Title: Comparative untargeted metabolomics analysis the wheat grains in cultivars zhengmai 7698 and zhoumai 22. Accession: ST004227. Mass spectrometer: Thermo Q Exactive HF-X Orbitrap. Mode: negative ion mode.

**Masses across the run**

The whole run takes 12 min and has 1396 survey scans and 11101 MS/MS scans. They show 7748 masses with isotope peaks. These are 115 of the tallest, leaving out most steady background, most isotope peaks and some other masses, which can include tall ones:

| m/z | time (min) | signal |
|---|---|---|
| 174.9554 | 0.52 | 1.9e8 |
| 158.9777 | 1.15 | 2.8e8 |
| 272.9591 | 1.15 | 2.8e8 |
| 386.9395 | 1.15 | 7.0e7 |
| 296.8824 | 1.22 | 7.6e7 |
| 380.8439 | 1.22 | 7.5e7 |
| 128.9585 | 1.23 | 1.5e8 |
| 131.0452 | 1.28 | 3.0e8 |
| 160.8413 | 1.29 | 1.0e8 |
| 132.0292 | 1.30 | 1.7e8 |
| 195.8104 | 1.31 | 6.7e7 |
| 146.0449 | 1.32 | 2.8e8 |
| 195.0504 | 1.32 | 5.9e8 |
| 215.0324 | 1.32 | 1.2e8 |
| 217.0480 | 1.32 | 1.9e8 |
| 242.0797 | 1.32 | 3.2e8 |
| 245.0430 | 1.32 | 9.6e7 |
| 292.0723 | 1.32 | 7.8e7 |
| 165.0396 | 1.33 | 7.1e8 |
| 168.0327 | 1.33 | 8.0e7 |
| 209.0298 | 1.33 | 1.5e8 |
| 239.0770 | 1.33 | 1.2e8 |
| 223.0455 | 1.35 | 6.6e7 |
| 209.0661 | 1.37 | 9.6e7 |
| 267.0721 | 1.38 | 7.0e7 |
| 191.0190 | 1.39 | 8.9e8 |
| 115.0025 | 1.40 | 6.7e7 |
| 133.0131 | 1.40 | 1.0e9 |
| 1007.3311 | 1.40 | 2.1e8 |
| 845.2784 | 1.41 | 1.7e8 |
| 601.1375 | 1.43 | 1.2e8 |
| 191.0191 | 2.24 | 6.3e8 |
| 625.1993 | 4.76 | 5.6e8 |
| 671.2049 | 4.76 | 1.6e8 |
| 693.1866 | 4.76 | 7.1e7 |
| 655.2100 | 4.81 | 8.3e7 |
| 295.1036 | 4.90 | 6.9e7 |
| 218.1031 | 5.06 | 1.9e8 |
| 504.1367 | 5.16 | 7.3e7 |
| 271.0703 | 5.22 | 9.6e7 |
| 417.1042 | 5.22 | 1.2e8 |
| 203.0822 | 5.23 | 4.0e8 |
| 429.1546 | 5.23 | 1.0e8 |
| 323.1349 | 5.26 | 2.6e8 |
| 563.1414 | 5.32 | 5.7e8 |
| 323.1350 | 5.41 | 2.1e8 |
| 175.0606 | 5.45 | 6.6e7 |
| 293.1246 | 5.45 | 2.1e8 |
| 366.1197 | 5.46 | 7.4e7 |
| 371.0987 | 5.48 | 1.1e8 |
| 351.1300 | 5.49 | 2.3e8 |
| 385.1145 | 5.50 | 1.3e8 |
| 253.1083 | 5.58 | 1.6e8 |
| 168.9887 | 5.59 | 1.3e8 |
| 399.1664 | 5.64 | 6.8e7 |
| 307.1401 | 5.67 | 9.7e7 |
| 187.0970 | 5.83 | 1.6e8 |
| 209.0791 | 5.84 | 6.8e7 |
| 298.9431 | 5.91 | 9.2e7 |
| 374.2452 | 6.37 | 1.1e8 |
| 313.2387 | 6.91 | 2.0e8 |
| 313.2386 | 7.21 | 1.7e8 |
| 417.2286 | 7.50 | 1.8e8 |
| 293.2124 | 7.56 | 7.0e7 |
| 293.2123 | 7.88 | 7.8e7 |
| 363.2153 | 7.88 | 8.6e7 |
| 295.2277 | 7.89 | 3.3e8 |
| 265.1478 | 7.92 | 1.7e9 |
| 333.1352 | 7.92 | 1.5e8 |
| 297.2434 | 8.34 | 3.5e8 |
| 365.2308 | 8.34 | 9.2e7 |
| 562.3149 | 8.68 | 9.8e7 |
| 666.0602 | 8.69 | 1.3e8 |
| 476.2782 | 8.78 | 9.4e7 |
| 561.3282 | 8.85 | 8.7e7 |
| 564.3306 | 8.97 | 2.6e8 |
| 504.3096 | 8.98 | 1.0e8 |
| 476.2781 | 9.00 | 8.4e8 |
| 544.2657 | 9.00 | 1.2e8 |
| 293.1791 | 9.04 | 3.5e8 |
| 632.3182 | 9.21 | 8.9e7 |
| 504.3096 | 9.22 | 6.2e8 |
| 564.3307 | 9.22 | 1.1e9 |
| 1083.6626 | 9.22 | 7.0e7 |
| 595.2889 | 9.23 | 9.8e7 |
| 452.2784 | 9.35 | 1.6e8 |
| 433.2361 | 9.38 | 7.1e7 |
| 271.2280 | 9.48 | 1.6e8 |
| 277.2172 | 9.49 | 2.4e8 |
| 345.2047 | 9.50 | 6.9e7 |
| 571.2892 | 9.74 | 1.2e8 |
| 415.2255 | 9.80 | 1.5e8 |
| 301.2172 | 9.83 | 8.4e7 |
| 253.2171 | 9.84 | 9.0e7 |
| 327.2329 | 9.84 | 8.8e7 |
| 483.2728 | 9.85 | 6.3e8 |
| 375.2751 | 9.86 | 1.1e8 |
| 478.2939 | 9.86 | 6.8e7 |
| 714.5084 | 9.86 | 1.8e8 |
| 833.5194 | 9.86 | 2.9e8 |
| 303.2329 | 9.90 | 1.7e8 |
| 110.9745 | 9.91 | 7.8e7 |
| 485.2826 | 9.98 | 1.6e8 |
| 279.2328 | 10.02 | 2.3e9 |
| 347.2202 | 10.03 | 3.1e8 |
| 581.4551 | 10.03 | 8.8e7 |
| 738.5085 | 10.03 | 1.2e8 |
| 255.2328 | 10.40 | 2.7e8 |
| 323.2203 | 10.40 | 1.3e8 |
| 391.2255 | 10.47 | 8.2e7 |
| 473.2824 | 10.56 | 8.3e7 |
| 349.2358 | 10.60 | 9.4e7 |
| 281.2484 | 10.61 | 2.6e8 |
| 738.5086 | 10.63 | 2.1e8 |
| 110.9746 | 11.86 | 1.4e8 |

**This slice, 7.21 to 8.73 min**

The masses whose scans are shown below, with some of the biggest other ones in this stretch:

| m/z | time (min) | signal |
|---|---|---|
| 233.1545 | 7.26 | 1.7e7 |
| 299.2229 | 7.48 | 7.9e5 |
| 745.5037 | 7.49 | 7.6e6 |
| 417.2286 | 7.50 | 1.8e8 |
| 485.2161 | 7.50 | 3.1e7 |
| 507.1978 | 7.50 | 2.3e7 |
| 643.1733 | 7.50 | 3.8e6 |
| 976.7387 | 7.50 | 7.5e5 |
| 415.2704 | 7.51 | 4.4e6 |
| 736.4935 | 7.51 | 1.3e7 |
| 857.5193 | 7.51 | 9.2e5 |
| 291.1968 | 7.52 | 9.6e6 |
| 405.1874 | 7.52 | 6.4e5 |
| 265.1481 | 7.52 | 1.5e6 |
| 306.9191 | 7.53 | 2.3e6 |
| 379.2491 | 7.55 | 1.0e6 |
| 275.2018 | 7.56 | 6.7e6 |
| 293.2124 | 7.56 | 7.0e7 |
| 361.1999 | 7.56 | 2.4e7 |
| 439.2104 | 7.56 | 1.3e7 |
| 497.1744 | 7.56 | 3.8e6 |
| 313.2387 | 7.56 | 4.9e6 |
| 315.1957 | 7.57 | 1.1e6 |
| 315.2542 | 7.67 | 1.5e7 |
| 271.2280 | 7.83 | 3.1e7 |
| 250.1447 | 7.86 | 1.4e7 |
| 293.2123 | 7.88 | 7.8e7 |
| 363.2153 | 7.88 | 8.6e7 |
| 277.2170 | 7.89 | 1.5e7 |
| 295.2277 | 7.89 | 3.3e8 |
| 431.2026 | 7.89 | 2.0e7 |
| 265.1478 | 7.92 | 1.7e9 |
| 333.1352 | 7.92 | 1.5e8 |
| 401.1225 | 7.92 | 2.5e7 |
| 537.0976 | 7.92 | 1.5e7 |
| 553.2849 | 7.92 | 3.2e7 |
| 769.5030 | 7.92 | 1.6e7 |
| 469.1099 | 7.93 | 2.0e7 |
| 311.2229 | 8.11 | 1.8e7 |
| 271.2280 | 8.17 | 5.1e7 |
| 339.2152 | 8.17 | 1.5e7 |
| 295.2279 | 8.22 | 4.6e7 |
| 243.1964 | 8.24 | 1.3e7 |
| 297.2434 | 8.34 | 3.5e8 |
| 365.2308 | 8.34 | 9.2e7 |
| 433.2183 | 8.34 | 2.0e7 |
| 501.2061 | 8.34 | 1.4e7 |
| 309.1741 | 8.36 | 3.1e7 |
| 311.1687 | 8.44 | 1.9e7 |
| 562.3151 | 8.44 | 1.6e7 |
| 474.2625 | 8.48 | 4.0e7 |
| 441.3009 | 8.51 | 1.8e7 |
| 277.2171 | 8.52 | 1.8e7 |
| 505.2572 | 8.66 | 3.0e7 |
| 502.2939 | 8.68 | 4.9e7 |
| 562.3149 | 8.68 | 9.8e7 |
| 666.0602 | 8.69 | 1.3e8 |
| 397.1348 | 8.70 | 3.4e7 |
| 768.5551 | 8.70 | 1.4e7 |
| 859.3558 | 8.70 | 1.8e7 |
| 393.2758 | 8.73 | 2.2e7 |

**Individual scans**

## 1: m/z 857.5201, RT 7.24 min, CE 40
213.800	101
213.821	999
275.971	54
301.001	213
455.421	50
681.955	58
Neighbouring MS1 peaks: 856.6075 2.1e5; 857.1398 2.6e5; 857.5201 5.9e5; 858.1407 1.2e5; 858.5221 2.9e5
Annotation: Tentative composition C45H78O13P-. This scan alone may not settle the call. Much of the strong signal is not assigned to this ion.

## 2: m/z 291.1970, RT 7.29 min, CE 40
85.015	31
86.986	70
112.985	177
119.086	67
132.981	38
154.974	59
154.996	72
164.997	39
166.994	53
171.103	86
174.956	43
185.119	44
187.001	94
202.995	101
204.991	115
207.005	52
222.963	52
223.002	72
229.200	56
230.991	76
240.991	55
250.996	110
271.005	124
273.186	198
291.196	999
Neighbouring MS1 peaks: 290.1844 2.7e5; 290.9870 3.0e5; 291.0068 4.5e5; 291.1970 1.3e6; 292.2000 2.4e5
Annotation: C18H27O3-; most likely C18H28O3 as [M-H]-. No structure assigned.

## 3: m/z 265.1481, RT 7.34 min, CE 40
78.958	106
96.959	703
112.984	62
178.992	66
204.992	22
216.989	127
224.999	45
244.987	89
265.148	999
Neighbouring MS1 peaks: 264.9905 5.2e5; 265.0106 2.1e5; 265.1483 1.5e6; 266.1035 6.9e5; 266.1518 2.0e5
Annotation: Formula candidates: C12H25O4S- 0.25. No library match.

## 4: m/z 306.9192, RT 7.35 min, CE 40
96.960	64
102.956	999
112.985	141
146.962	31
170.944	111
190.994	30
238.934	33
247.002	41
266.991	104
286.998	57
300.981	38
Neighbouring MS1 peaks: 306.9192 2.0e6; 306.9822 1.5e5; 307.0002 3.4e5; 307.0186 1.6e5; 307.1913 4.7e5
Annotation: Reads as inorganic or metal-containing ion.

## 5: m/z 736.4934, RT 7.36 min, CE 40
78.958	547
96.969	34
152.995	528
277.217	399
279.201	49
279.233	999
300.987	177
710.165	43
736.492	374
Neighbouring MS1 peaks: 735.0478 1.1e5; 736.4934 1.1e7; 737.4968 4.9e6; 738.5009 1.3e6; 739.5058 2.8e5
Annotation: The ion is C41H71NO8P-.

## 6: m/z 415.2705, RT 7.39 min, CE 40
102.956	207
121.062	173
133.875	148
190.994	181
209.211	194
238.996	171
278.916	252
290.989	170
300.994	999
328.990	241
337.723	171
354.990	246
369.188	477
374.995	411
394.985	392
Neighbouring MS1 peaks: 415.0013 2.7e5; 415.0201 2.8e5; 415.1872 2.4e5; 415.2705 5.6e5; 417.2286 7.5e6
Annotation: Tentative composition C22H39O7-. This scan alone may not settle the call. Much of the strong signal is not assigned to this ion. The spectrum may be mixed.

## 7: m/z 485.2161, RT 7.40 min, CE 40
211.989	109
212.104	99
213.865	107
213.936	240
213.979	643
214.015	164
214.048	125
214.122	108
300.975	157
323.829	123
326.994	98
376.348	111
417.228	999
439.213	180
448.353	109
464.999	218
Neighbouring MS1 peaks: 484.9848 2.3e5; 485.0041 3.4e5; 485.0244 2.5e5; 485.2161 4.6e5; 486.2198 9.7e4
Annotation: Tentative composition C25H34NaO8-. Another ion of the same compound would help confirm this. The spectrum may be mixed.

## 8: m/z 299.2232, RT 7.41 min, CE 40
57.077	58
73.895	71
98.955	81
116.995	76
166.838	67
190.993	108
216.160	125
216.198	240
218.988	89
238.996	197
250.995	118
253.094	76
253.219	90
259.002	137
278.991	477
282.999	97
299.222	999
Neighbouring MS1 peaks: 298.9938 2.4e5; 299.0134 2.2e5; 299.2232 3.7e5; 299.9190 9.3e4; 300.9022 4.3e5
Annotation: The ion is C17H31O4-. This scan alone may not settle the call. The spectrum may be mixed.

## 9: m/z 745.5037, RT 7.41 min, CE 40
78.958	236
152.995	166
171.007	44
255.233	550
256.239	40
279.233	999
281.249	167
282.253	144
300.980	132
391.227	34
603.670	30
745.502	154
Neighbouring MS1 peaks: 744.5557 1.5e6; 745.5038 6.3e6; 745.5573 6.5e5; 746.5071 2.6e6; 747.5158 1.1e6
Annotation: The ion is C40H74O10P-. This scan alone may not settle the call.

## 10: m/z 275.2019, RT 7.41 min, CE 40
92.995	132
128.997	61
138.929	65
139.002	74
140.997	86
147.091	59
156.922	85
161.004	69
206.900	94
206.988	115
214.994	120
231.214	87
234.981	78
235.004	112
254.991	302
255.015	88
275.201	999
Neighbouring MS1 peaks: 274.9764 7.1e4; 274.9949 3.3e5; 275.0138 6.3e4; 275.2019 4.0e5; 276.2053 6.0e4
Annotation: The ion is C18H27O2-. Another ion of the same compound would help confirm this. The spectrum may be mixed.

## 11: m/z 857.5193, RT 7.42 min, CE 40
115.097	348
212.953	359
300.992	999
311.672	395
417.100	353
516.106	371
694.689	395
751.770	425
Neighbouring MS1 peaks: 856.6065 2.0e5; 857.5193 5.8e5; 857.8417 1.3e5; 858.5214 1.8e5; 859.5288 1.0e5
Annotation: The ion is C45H78O13P-. This scan alone may not settle the call.

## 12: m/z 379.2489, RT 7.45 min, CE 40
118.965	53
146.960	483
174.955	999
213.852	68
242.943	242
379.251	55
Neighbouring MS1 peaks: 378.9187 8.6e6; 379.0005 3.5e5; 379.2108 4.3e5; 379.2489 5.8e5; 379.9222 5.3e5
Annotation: Tentative composition C22H35O5-. Much of the strong signal is not assigned to this ion. The spectrum may be mixed.

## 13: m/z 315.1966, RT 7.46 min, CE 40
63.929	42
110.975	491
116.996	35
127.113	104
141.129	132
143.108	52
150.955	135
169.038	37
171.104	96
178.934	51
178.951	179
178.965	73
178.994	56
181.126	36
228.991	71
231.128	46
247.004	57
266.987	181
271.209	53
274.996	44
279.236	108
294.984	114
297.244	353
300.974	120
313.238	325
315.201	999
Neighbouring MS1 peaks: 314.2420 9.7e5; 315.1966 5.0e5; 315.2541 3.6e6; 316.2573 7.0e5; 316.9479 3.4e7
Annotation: Tentative composition C20H27O3-. Another ion of the same compound would help confirm this. The spectrum may be mixed.

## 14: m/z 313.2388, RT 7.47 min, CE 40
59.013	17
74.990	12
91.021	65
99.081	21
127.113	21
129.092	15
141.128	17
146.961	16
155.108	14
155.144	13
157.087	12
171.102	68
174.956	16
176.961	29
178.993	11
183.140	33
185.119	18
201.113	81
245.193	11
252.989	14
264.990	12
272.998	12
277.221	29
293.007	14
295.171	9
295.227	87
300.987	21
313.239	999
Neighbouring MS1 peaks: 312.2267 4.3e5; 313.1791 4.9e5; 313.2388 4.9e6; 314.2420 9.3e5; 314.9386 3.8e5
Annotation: Formula: undetermined. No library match.

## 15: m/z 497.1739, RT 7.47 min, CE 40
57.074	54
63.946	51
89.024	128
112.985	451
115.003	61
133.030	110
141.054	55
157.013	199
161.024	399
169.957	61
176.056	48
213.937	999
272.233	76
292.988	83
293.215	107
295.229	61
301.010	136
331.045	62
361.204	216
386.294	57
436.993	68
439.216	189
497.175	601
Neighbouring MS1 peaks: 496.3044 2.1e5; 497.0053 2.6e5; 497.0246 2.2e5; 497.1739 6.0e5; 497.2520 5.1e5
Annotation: Formula: undetermined. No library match. The spectrum may be mixed.

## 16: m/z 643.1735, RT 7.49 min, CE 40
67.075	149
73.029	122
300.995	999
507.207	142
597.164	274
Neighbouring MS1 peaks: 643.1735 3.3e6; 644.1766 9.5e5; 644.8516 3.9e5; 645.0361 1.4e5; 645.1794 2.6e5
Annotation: Neutral losses: CH2O2 to 597.164. Formula candidates: C25H39O15S2- 0.18. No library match.

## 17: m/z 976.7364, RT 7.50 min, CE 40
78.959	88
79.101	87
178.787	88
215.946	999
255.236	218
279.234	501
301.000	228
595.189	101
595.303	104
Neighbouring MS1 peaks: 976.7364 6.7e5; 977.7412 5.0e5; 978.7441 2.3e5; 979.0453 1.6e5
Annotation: Tentative composition C57H103NO9P-. This scan alone may not settle the call.

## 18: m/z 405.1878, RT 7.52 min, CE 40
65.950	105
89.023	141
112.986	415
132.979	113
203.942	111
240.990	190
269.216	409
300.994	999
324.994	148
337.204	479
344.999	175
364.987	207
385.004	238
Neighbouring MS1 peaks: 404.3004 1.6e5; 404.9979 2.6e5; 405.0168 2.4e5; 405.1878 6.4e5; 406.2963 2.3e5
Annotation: Tentative composition C20H28F3O5-. Another ion of the same compound would help confirm this. Much of the strong signal is not assigned to this ion. The spectrum may be mixed.

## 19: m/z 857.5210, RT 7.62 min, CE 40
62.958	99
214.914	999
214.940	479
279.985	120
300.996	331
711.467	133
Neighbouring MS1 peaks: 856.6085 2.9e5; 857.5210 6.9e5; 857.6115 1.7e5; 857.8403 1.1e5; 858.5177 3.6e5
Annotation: The ion is C45H78O13P-. This scan alone may not settle the call.

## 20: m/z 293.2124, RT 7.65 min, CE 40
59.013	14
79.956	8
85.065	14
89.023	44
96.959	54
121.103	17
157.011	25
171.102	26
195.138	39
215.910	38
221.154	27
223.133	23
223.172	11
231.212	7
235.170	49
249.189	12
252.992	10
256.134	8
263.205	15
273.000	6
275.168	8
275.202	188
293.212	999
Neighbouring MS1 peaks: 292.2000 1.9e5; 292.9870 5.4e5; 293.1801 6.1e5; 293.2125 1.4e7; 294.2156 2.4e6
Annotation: Formula: undetermined. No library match.

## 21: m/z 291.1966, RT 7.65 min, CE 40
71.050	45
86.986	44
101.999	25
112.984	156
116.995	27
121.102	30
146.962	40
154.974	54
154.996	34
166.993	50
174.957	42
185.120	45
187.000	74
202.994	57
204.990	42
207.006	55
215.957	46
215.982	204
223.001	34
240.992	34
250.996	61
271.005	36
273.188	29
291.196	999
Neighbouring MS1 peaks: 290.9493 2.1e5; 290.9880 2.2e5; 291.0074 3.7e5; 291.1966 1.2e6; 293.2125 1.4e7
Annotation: Tentative composition C18H27O3-. This scan alone may not settle the call.

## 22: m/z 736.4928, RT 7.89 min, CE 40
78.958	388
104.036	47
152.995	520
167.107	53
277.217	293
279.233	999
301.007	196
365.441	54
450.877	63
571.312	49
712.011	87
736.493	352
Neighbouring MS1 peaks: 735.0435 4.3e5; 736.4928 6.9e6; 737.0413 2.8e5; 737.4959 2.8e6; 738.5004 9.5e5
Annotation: The ion is C41H71NO8P-.

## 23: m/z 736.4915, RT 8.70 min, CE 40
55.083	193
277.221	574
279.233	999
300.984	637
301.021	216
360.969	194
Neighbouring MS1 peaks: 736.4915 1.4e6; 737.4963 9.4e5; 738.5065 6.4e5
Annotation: Likely the lipid PE 36:5 (C41H72NO8P, [M-H]-).

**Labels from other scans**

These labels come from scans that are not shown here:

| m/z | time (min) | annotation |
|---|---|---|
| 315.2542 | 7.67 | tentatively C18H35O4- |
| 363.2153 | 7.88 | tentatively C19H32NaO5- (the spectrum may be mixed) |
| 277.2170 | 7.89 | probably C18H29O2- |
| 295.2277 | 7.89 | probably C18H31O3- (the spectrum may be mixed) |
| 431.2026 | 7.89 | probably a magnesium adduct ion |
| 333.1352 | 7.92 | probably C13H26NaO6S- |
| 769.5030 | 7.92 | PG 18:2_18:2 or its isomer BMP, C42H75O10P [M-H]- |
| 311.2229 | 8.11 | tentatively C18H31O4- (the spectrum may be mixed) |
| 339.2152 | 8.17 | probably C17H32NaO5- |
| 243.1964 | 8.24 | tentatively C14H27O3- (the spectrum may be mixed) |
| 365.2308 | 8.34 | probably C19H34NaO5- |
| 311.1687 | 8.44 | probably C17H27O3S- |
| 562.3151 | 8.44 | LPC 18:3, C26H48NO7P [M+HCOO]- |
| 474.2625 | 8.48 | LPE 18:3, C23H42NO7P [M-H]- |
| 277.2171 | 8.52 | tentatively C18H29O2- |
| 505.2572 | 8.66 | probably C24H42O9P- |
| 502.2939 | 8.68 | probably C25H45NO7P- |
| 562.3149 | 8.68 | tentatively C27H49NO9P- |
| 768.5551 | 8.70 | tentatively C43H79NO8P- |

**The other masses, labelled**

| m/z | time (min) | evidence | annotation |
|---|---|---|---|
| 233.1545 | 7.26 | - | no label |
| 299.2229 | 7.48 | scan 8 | probably C17H31O4- (the spectrum may be mixed) |
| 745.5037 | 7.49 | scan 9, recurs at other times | probably C40H74O10P- (perhaps background, or a peak's tail) |
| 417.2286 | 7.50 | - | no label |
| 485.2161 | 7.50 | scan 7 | tentatively C25H34NaO8- (the spectrum may be mixed) |
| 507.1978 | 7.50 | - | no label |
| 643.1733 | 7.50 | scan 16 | no label |
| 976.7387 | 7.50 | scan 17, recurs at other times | tentatively C57H103NO9P- (perhaps background, or a peak's tail) |
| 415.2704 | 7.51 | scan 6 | tentatively C22H39O7- (the spectrum may be mixed) |
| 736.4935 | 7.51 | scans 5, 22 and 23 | likely PE 36:5, C41H72NO8P [M-H]- |
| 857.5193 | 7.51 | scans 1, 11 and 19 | tentatively C45H78O13P- (the spectrum may be mixed) |
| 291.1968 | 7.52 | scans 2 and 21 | probably C18H28O3 [M-H]- |
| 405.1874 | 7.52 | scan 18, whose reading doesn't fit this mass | no label |
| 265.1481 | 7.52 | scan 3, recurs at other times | no label (perhaps background, or a peak's tail) |
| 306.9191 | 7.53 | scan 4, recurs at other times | probably an inorganic or metal-containing ion (perhaps background, or a peak's tail) |
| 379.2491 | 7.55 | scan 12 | tentatively C22H35O5- (the spectrum may be mixed) |
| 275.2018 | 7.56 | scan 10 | probably C18H27O2- (the spectrum may be mixed) |
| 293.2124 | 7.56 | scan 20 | no label |
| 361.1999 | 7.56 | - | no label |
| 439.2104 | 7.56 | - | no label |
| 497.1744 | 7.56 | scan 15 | no label |
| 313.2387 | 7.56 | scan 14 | no label |
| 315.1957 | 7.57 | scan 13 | tentatively C20H27O3- (the spectrum may be mixed) |
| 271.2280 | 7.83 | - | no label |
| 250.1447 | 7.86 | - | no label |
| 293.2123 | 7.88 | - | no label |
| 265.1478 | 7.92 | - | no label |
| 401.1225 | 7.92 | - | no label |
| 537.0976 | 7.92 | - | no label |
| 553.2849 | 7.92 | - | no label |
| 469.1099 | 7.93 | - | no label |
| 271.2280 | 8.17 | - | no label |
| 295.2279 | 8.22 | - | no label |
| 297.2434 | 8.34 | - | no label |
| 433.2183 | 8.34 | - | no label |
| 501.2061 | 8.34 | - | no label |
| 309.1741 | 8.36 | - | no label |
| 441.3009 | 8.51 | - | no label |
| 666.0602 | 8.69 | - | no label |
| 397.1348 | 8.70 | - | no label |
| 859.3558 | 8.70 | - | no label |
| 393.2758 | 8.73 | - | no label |